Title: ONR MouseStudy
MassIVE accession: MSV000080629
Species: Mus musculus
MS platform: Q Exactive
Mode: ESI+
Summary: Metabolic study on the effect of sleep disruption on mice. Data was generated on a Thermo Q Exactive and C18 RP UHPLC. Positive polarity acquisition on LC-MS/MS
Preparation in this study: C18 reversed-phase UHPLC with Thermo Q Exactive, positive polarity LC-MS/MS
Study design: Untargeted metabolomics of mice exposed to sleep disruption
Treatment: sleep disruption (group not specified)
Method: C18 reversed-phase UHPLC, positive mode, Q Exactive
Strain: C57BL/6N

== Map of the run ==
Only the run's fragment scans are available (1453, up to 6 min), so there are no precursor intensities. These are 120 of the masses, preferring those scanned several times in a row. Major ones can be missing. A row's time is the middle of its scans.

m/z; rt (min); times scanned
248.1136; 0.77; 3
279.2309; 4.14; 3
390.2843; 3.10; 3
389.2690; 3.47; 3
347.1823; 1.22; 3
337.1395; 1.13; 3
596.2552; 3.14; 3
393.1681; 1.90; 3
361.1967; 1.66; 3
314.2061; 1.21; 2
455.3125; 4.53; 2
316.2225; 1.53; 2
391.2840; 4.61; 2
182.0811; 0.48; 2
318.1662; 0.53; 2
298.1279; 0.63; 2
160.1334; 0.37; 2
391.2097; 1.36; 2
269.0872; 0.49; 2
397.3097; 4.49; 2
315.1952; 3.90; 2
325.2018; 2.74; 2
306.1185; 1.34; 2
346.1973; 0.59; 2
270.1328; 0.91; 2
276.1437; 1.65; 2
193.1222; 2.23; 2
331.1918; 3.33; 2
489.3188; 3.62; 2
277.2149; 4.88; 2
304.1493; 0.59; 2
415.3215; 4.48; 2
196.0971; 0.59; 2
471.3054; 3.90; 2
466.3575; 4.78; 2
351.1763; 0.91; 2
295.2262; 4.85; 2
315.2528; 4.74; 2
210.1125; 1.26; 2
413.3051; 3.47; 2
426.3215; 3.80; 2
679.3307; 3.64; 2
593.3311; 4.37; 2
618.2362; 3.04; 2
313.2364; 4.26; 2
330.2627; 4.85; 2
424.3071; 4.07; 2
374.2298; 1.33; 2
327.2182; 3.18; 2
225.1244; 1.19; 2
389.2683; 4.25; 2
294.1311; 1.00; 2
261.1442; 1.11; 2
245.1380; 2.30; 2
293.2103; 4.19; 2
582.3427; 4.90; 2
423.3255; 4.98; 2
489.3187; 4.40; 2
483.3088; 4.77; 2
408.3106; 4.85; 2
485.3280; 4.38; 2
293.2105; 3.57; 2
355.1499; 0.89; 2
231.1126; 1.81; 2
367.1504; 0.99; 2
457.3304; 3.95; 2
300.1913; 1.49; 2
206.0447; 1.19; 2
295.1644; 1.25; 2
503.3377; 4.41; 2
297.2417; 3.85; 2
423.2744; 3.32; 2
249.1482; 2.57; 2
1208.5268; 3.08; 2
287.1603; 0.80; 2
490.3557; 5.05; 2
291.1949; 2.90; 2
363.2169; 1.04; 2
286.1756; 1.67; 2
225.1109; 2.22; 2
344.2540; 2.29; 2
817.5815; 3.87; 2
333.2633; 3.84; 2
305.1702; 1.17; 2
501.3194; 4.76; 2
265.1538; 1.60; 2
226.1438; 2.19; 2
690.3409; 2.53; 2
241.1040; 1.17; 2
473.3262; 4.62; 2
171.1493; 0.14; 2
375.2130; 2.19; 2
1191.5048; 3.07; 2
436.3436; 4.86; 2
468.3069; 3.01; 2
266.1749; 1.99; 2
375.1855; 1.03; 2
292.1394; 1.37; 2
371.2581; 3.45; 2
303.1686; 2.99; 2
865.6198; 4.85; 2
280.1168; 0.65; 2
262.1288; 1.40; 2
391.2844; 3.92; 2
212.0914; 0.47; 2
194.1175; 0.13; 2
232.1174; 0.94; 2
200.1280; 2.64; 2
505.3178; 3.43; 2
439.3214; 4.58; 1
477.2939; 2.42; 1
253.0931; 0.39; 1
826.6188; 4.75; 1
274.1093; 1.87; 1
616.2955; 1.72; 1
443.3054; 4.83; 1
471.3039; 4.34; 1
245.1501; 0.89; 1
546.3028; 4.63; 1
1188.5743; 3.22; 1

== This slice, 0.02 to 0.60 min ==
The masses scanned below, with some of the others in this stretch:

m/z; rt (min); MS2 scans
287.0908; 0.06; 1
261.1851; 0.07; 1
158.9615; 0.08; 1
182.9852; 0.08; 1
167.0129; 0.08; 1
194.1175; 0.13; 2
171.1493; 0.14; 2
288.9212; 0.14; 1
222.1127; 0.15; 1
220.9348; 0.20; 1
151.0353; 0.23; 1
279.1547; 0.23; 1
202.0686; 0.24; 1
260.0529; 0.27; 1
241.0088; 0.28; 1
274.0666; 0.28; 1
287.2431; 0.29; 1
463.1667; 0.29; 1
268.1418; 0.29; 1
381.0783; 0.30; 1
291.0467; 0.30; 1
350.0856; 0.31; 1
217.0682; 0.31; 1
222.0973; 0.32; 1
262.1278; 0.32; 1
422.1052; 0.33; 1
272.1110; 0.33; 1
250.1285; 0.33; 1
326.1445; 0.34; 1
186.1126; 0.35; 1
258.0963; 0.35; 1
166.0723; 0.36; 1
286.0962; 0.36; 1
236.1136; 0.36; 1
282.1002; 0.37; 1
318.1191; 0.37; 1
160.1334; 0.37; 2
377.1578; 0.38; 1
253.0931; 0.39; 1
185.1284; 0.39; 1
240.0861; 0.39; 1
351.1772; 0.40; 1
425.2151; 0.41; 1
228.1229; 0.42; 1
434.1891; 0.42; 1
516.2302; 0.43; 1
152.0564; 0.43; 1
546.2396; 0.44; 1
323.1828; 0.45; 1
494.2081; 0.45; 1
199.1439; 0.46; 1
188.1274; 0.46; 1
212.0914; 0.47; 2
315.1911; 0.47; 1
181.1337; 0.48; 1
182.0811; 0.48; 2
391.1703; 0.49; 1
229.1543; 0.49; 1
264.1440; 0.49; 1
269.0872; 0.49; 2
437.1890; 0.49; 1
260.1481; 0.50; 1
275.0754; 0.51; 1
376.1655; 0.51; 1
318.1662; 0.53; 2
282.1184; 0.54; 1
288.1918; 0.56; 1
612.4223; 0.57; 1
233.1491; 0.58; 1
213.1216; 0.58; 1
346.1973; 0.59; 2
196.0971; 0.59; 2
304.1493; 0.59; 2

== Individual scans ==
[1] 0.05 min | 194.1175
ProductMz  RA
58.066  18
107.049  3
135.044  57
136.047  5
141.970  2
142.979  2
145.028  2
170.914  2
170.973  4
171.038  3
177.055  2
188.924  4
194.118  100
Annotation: Ion formula C11H16NO2+; adduct and structure open. This scan alone may not settle the call. (p = 0.98).
Peaks:
58.066 = C3H8N+
107.049 = C7H7O+ (loss of C4H9NO)
135.044 = C8H7O2+ (loss of C3H9N)
194.118 = C11H16NO2+ (precursor)

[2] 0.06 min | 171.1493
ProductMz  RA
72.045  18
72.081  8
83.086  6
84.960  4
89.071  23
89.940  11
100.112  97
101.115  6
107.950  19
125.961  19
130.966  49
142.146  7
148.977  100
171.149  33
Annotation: Ion C9H19N2O+, likely [M+H]+ of C9H18N2O; structure open. Some main peaks are unassigned, so the spectrum may be mixed.

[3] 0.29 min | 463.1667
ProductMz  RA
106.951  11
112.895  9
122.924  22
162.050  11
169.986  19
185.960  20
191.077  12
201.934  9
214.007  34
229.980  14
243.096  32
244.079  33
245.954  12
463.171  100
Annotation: Formula: undetermined. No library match.

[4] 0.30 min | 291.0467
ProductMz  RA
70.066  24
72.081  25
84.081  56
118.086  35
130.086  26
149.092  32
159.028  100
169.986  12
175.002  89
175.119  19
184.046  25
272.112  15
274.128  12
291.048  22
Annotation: By mass alone: 84.081 C5H10N+, 72.081 C4H10N+, 70.066 C4H8N+. Possible markers: 84.081 (lysine or pipecolate immonium), 70.066 (proline immonium). Formula: undetermined. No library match.

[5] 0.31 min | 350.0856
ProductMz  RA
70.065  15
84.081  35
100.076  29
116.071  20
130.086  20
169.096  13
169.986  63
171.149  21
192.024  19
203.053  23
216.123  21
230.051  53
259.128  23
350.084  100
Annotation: By mass alone: 116.071 C5H10NO2+, 84.081 C5H10N+, 70.065 C4H8N+. Possible markers: 84.081 (lysine or pipecolate immonium), 70.065 (proline immonium). Formula: undetermined. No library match.

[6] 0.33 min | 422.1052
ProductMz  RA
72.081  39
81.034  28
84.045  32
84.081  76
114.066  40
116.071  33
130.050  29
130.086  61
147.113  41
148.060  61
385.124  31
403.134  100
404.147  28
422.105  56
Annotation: By mass alone: 130.050 C5H8NO3+, 116.071 C5H10NO2+, 84.081 C5H10N+, 84.045 C4H6NO+, 72.081 C4H10N+. Possible markers: 84.081 (lysine or pipecolate immonium), 84.045 (glutamate or glutamine fragment). Formula: undetermined. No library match.

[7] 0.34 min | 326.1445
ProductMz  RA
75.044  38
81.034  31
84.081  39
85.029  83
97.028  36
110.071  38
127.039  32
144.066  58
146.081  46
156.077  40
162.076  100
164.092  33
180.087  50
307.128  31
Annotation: Ion C12H24NO9+, likely [M+H]+ of C12H23NO9; structure open. (p = 0.89).
Peaks:
75.044 = C3H7O2+
81.034 = C5H5O+
84.081 = C5H10N+
85.029 = C4H5O2+
97.028 = C5H5O2+
127.039 = C6H7O3+
144.066 = C6H10NO3+
146.081 = C6H12NO3+
162.076 = C6H12NO4+
164.092 = C6H14NO4+
180.087 = C6H14NO5+
Structure candidates for C12H23NO9 [M+H]+, most likely first:
CC1OC(OC2C(N)C(O)OC(CO)C2O)C(O)C(O)C1O: 0.20
CC1OC(OC2C(O)OC(CO)C(O)C2N)C(O)C(O)C1O: 0.05
other: 0.75

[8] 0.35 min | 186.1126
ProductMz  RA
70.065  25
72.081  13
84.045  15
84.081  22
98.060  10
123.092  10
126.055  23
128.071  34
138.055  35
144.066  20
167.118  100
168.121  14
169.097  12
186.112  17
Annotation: Ion C9H16NO3+, likely [M+H]+ of C9H15NO3; structure open. (p = 0.74).
Peaks:
70.065 = C4H8N+
72.081 = C4H10N+
84.045 = C4H6NO+
84.081 = C5H10N+
98.060 = C5H8NO+ (loss of C4H8O2)
126.055 = C6H8NO2+ (loss of C3H8O)
128.071 = C6H10NO2+ (loss of C3H6O)
138.055 = C7H8NO2+
144.066 = C6H10NO3+ (loss of C3H6)
186.112 = C9H16NO3+ (precursor)

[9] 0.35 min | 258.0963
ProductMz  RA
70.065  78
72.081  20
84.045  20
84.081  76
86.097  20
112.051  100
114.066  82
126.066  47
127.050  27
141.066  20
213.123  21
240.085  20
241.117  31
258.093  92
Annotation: Ion formula probably C9H17NNaO6+. This ion alone may not settle the call.

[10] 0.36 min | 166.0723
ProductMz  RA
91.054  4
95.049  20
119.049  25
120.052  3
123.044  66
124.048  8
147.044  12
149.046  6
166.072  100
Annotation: Ion formula probably C6H8N5O+.

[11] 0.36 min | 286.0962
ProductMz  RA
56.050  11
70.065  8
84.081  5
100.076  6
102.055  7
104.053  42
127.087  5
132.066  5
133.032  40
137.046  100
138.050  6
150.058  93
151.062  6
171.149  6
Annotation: By mass alone: 102.055 C4H8NO2+, 84.081 C5H10N+, 70.065 C4H8N+, 56.050 C3H6N+. Formula: undetermined. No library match.

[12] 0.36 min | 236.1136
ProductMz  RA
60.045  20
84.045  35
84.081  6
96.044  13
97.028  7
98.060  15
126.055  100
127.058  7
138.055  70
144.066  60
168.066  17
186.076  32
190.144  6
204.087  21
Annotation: [M+H]+ of C9H17NO6; probably Methyl 2-acetamido-2-deoxy-glucopyranoside, COC1OC(CO)C(O)C(O)C1NC(C)=O or a near isomer. (p = 0.83).
Peaks:
60.045 = C2H6NO+
84.045 = C4H6NO+
84.081 = C5H10N+
96.044 = C5H6NO+
97.028 = C5H5O2+
98.060 = C5H8NO+
126.055 = C6H8NO2+
138.055 = C7H8NO2+
144.066 = C6H10NO3+ (loss of C3H8O3)
168.066 = C8H10NO3+
186.076 = C8H12NO4+
204.087 = C8H14NO5+ (loss of CH4O)
Structure candidates for C9H17NO6 [M+H]+, most likely first:
Methyl 2-acetamido-2-deoxy-glucopyranoside, COC1OC(CO)C(O)C(O)C1NC(C)=O: 0.29
COC1OC(CO)C(O)C(NC(C)=O)C1O: 0.04
COC1OC(C(O)CO)C(O)C1NC(C)=O: 0.03
other: 0.64

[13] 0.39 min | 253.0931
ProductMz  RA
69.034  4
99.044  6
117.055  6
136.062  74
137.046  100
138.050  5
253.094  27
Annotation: Tentatively Deoxyinosine, O=c1[nH]cnc2c1ncn2C1CC(O)C(CO)O1 (C10H12N4O4, [M+H]+). (p = 0.61). Likely class: Purine nucleosides.
Peaks:
99.044 = C5H7O2+
117.055 = C5H9O3+
137.046 = C5H5N4O+
253.094 = C10H13N4O4+ (precursor)
Structure candidates for C10H12N4O4 [M+H]+, most likely first:
Deoxyinosine, O=c1[nH]cnc2c1ncn2C1CC(O)C(CO)O1: 0.61
other: 0.39

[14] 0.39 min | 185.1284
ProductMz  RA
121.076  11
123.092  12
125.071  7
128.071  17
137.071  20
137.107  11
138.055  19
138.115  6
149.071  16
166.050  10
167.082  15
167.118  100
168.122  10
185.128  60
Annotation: Ion C9H17N2O2+, likely [M+H]+ of C9H16N2O2; structure open. (p = 0.82).
Peaks:
121.076 = C7H9N2+
123.092 = C7H11N2+ (loss of C2H6O2)
125.071 = C6H9N2O+ (loss of C3H8O)
128.071 = C6H10NO2+ (loss of C3H7N)
137.071 = C7H9N2O+
137.107 = C8H13N2+ (loss of CH4O2)
167.118 = C9H15N2O+ (loss of H2O)
185.128 = C9H17N2O2+ (precursor)

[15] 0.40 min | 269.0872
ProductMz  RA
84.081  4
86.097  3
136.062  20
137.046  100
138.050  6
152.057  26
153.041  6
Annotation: Likely Inosine, O=c1nc[nH]c2c1ncn2C1OC(CO)C(O)C1O (C10H12N4O5, [M+H]+). (p = 0.88). Likely class: Purine nucleosides.
Peaks:
137.046 = C5H5N4O+
153.041 = C5H5N4O2+
Structure candidates for C10H12N4O5 [M+H]+, most likely first:
Inosine, O=c1nc[nH]c2c1ncn2C1OC(CO)C(O)C1O: 0.88
other: 0.12

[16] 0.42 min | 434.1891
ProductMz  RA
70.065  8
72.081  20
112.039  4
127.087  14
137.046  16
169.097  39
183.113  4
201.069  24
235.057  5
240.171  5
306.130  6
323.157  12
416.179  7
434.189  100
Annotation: Ion C17H32N5O4S2+, likely [M+H]+ of C17H31N5O4S2; structure open. (p = 0.87). Likely class: Carboxylic acids and derivatives.
Peaks:
70.065 = C4H8N+
72.081 = C4H10N+
112.039 = C5H6NO2+
127.087 = C6H11N2O+
169.097 = C8H13N2O2+
183.113 = C9H15N2O2+
240.171 = C12H22N3O2+
306.130 = C12H24N3O2S2+
323.157 = C12H27N4O2S2+
416.179 = C17H30N5O3S2+ (loss of H2O)
434.189 = C17H32N5O4S2+ (precursor)

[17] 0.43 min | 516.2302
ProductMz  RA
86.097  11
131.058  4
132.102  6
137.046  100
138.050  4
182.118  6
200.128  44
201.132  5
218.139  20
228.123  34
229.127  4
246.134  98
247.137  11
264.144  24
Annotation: Ion formula probably C20H38NO14+. This scan alone may not settle the call. (p = 0.77).
Peaks:
86.097 = C5H12N+
132.102 = C6H14NO2+
182.118 = C10H16NO2+
200.128 = C10H18NO3+
218.139 = C10H20NO4+
228.123 = C11H18NO4+
246.134 = C11H20NO5+
264.144 = C11H22NO6+

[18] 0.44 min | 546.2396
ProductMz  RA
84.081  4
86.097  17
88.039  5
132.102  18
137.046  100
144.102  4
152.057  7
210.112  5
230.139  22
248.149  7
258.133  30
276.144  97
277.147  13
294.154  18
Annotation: By mass alone: 88.039 C3H6NO2+, 86.097 C5H12N+. Possible markers: 86.097 (leucine or isoleucine immonium). Formula: undetermined. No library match.

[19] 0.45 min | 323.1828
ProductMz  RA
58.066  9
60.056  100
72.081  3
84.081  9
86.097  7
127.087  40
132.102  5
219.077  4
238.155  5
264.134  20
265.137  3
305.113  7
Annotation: Ion formula probably C14H23N6O3+. (p = 0.58).
Peaks:
58.066 = C3H8N+
84.081 = C5H10N+
86.097 = C5H12N+
127.087 = C6H11N2O+
132.102 = C6H14NO2+
238.155 = C12H20N3O2+ (loss of C2H3N3O)
264.134 = C13H18N3O3+ (loss of CH5N3)

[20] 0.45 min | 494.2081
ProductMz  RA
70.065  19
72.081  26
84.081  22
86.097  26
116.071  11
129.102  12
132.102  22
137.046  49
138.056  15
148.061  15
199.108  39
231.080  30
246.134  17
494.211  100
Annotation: By mass alone: 138.056 C7H8NO2+, 116.071 C5H10NO2+, 86.097 C5H12N+, 84.081 C5H10N+, 72.081 C4H10N+, 70.065 C4H8N+. Possible markers: 86.097 (leucine or isoleucine immonium), 84.081 (lysine or pipecolate immonium), 70.065 (proline immonium). Formula: undetermined. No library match.

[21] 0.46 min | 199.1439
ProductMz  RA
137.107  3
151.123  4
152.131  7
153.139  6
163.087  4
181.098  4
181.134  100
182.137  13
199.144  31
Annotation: Ion formula probably C10H19N2O2+. (p = 0.85).
Peaks:
153.139 = C9H17N2+ (loss of CH2O2)
181.134 = C10H17N2O+ (loss of H2O)
199.144 = C10H19N2O2+ (precursor)

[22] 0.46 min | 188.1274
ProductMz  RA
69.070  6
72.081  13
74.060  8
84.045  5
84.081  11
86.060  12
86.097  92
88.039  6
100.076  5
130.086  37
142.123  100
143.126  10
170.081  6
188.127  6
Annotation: Ion C9H18NO3+, likely [M+H]+ of C9H17NO3; structure open. (p = 0.97). Likely class: Carboxylic acids and derivatives.
Peaks:
69.070 = C5H9+
72.081 = C4H10N+
74.060 = C3H8NO+
84.045 = C4H6NO+
84.081 = C5H10N+
86.060 = C4H8NO+
86.097 = C5H12N+
88.039 = C3H6NO2+
100.076 = C5H10NO+ (loss of C4H8O2)
130.086 = C6H12NO2+ (loss of C3H6O)
142.123 = C8H16NO+ (loss of CH2O2)
188.127 = C9H18NO3+ (precursor)
Structure candidates for C9H17NO3 [M+H]+, most likely first:
4-methyl-2-(propanoylamino)pentanoic acid, CCC(=O)NC(CC(C)C)C(=O)O: 0.05
4-methyl-2-(2-oxopropylamino)pentanoic acid, CC(=O)CNC(CC(C)C)C(=O)O: 0.05
3-methyl-2-(propanoylamino)pentanoic acid, CCC(=O)NC(C(=O)O)C(C)CC (in silico): 0.04
other: 0.86

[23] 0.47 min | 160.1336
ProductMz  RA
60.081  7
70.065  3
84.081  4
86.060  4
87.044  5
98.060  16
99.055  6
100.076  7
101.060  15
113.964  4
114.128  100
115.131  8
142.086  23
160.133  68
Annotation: Ion formula C8H18NO2+; adduct and structure open. (p = 1.00). Likely class: Carboxylic acids and derivatives.
Peaks:
60.081 = C3H10N+
84.081 = C5H10N+ (loss of C3H8O2)
87.044 = C4H7O2+ (loss of C4H11N)
98.060 = C5H8NO+
100.076 = C5H10NO+ (loss of C3H8O)
101.060 = C5H9O2+ (loss of C3H9N)
114.128 = C7H16N+ (loss of CH2O2)
160.133 = C8H18NO2+ (precursor)

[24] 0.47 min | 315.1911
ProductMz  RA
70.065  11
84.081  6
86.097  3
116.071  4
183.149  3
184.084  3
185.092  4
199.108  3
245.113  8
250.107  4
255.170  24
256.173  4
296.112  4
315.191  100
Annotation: Mass differences fit C2H4O2 to 255.170, C5H8O4 to 183.149. By mass alone: 116.071 C5H10NO2+, 86.097 C5H12N+, 84.081 C5H10N+, 70.065 C4H8N+. Possible markers: 84.081 (lysine or pipecolate immonium), 70.065 (proline immonium). Candidate ion formulas, none certain: C15H27N2O5+ 0.21. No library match.

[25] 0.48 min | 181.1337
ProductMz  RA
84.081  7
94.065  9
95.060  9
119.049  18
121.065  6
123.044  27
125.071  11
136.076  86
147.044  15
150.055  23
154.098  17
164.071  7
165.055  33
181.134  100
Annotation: Ion formula probably C10H17N2O+. This scan alone may not settle the call.

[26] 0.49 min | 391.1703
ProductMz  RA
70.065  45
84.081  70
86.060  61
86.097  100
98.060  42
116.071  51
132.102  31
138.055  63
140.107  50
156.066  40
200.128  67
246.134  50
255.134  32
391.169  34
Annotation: Ion formula probably C16H27N2O9+. (p = 0.70).
Peaks:
70.065 = C4H8N+
84.081 = C5H10N+
86.060 = C4H8NO+
86.097 = C5H12N+
98.060 = C5H8NO+
116.071 = C5H10NO2+
132.102 = C6H14NO2+
138.055 = C7H8NO2+
140.107 = C8H14NO+
156.066 = C7H10NO3+
200.128 = C10H18NO3+
246.134 = C11H20NO5+
255.134 = C12H19N2O4+
391.169 = C16H27N2O9+ (precursor)

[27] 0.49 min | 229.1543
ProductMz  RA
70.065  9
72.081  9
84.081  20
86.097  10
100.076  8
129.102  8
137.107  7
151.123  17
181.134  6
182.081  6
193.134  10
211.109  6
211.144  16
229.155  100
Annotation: Ion C11H21N2O3+, likely [M+H]+ of C11H20N2O3; structure open. (p = 0.80).
Peaks:
70.065 = C4H8N+
72.081 = C4H10N+
84.081 = C5H10N+
86.097 = C5H12N+
100.076 = C5H10NO+
129.102 = C6H13N2O+
137.107 = C8H13N2+ (loss of C3H8O3)
151.123 = C9H15N2+ (loss of C2H6O3)
181.134 = C10H17N2O+ (loss of CH4O2)
193.134 = C11H17N2O+ (loss of 2 H2O)
211.144 = C11H19N2O2+ (loss of H2O)
229.155 = C11H21N2O3+ (precursor)

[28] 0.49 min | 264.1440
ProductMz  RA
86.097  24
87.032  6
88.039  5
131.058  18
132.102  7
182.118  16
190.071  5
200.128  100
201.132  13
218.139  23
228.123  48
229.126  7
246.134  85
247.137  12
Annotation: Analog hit: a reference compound | CC(C)CC(NC(C=O)C(O)C(O)C(O)CO)C(=O)O | [M+H]+ | delta -30.0106 | -CH2O. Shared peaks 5, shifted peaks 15. So [M+H]+ of C11H21NO6. The link is tentative.
Peaks:
86.097 = C5H12N+
88.039 = C3H6NO2+
132.102 = C6H14NO2+
182.118 = C10H16NO2+
190.071 = C7H12NO5+ (loss of C4H10O)
200.128 = C10H18NO3+ (loss of CH2O2 + H2O)
218.139 = C10H20NO4+ (loss of CH2O2)
228.123 = C11H18NO4+ (loss of 2 H2O)
246.134 = C11H20NO5+ (loss of H2O)

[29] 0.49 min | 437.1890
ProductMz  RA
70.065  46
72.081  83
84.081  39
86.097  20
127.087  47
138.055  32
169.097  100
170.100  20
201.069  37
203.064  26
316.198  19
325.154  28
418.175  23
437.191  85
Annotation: By mass alone: 86.097 C5H12N+, 84.081 C5H10N+, 72.081 C4H10N+, 70.065 C4H8N+. Possible markers: 86.097 (leucine or isoleucine immonium), 84.081 (lysine or pipecolate immonium), 70.065 (proline immonium). Candidate ion formulas, none certain: C19H30N2NaO8+ 0.13. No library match.

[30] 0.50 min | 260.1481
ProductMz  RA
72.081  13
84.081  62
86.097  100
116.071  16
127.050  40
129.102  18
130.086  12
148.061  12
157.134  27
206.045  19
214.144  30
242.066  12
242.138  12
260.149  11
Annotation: Ion C12H22NO5+, likely [M+H]+ of C12H21NO5; structure open. (p = 0.89). Likely class: Carboxylic acids and derivatives. This scan alone may not settle the call.
Peaks:
72.081 = C4H10N+
84.081 = C5H10N+
86.097 = C5H12N+
116.071 = C5H10NO2+
130.086 = C6H12NO2+
148.061 = C5H10NO4+
214.144 = C11H20NO3+ (loss of CH2O2)
242.138 = C12H20NO4+ (loss of H2O)
260.149 = C12H22NO5+ (precursor)

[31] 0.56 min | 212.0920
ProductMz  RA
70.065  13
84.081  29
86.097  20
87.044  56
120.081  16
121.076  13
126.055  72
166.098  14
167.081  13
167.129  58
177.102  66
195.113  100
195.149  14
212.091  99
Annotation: Ion formula C10H14NO4+; adduct and structure open. This scan alone may not settle the call.

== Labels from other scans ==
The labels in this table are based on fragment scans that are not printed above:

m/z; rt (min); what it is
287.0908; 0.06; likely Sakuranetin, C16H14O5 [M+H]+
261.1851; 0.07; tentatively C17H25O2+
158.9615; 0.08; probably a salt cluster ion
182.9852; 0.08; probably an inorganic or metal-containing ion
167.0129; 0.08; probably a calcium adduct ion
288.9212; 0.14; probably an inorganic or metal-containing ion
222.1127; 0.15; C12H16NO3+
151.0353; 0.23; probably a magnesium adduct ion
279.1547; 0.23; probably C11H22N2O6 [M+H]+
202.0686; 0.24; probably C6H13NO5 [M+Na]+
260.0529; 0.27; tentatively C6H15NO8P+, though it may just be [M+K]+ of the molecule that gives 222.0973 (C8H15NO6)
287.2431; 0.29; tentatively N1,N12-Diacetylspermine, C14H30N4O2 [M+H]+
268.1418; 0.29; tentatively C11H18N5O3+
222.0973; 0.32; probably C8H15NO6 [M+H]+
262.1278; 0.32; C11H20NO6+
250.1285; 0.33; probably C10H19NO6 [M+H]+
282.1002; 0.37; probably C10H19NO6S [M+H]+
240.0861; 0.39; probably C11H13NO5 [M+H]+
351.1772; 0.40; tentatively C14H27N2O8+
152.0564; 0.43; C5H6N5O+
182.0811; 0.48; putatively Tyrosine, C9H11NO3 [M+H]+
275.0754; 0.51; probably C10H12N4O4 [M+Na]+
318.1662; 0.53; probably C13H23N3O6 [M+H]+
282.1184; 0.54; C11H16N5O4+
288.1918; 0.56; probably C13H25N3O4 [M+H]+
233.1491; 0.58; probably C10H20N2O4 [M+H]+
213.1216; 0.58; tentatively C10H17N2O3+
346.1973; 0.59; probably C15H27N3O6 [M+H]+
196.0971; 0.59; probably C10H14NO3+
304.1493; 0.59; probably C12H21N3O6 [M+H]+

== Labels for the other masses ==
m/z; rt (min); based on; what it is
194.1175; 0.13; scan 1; probably C11H16NO2+
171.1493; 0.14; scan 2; probably C9H18N2O [M+H]+ (the spectrum may be mixed)
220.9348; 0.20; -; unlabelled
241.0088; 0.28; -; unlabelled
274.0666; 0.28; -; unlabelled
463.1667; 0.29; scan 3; unlabelled
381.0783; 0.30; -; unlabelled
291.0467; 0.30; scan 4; unlabelled
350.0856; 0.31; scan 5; unlabelled
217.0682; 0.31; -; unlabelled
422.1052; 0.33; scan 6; unlabelled
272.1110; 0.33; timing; probably [M+Na]+ of the molecule that gives 250.1285 (C10H19NO6)
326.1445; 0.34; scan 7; probably C12H23NO9 [M+H]+
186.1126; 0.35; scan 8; probably C9H15NO3 [M+H]+
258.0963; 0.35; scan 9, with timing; probably [M+Na]+ of the molecule that gives 236.1136 (likely Methyl 2-acetamido-2-deoxy-glucopyranoside or an isomer)
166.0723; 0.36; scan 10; tentatively C6H8N5O+
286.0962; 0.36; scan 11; unlabelled
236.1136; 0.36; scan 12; likely Methyl 2-acetamido-2-deoxy-glucopyranoside or an isomer, C9H17NO6 [M+H]+
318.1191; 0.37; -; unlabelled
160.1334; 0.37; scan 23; C8H18NO2+
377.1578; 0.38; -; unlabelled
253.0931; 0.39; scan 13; tentatively Deoxyinosine, C10H12N4O4 [M+H]+
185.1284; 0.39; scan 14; probably C9H16N2O2 [M+H]+
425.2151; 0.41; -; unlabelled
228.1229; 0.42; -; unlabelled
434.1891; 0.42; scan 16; probably C17H31N5O4S2 [M+H]+
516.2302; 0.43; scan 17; tentatively C20H38NO14+
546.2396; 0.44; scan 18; unlabelled
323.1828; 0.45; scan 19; tentatively C14H23N6O3+
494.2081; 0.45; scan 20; unlabelled
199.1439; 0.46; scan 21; tentatively C10H19N2O2+
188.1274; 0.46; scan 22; probably C9H17NO3 [M+H]+
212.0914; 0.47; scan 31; probably C10H14NO4+
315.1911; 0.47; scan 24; unlabelled
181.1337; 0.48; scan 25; tentatively C10H17N2O+
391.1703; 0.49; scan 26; tentatively C16H27N2O9+
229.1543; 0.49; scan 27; probably C11H20N2O3 [M+H]+
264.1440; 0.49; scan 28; probably C11H21NO6 [M+H]+
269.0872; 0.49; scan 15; likely Inosine, C10H12N4O5 [M+H]+
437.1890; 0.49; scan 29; unlabelled
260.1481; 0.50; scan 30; probably C12H21NO5 [M+H]+
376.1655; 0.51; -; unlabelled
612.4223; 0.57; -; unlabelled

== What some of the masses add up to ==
- At 0.33 min, 2 masses probably come from one molecule, C10H19NO6: 250.1285 [M+H]+ and 272.1110 [M+Na]+.
- At 0.36 min, 2 masses probably come from one molecule, likely Methyl 2-acetamido-2-deoxy-glucopyranoside or an isomer (C9H17NO6): 236.1136 [M+H]+ and 258.0963 [M+Na]+.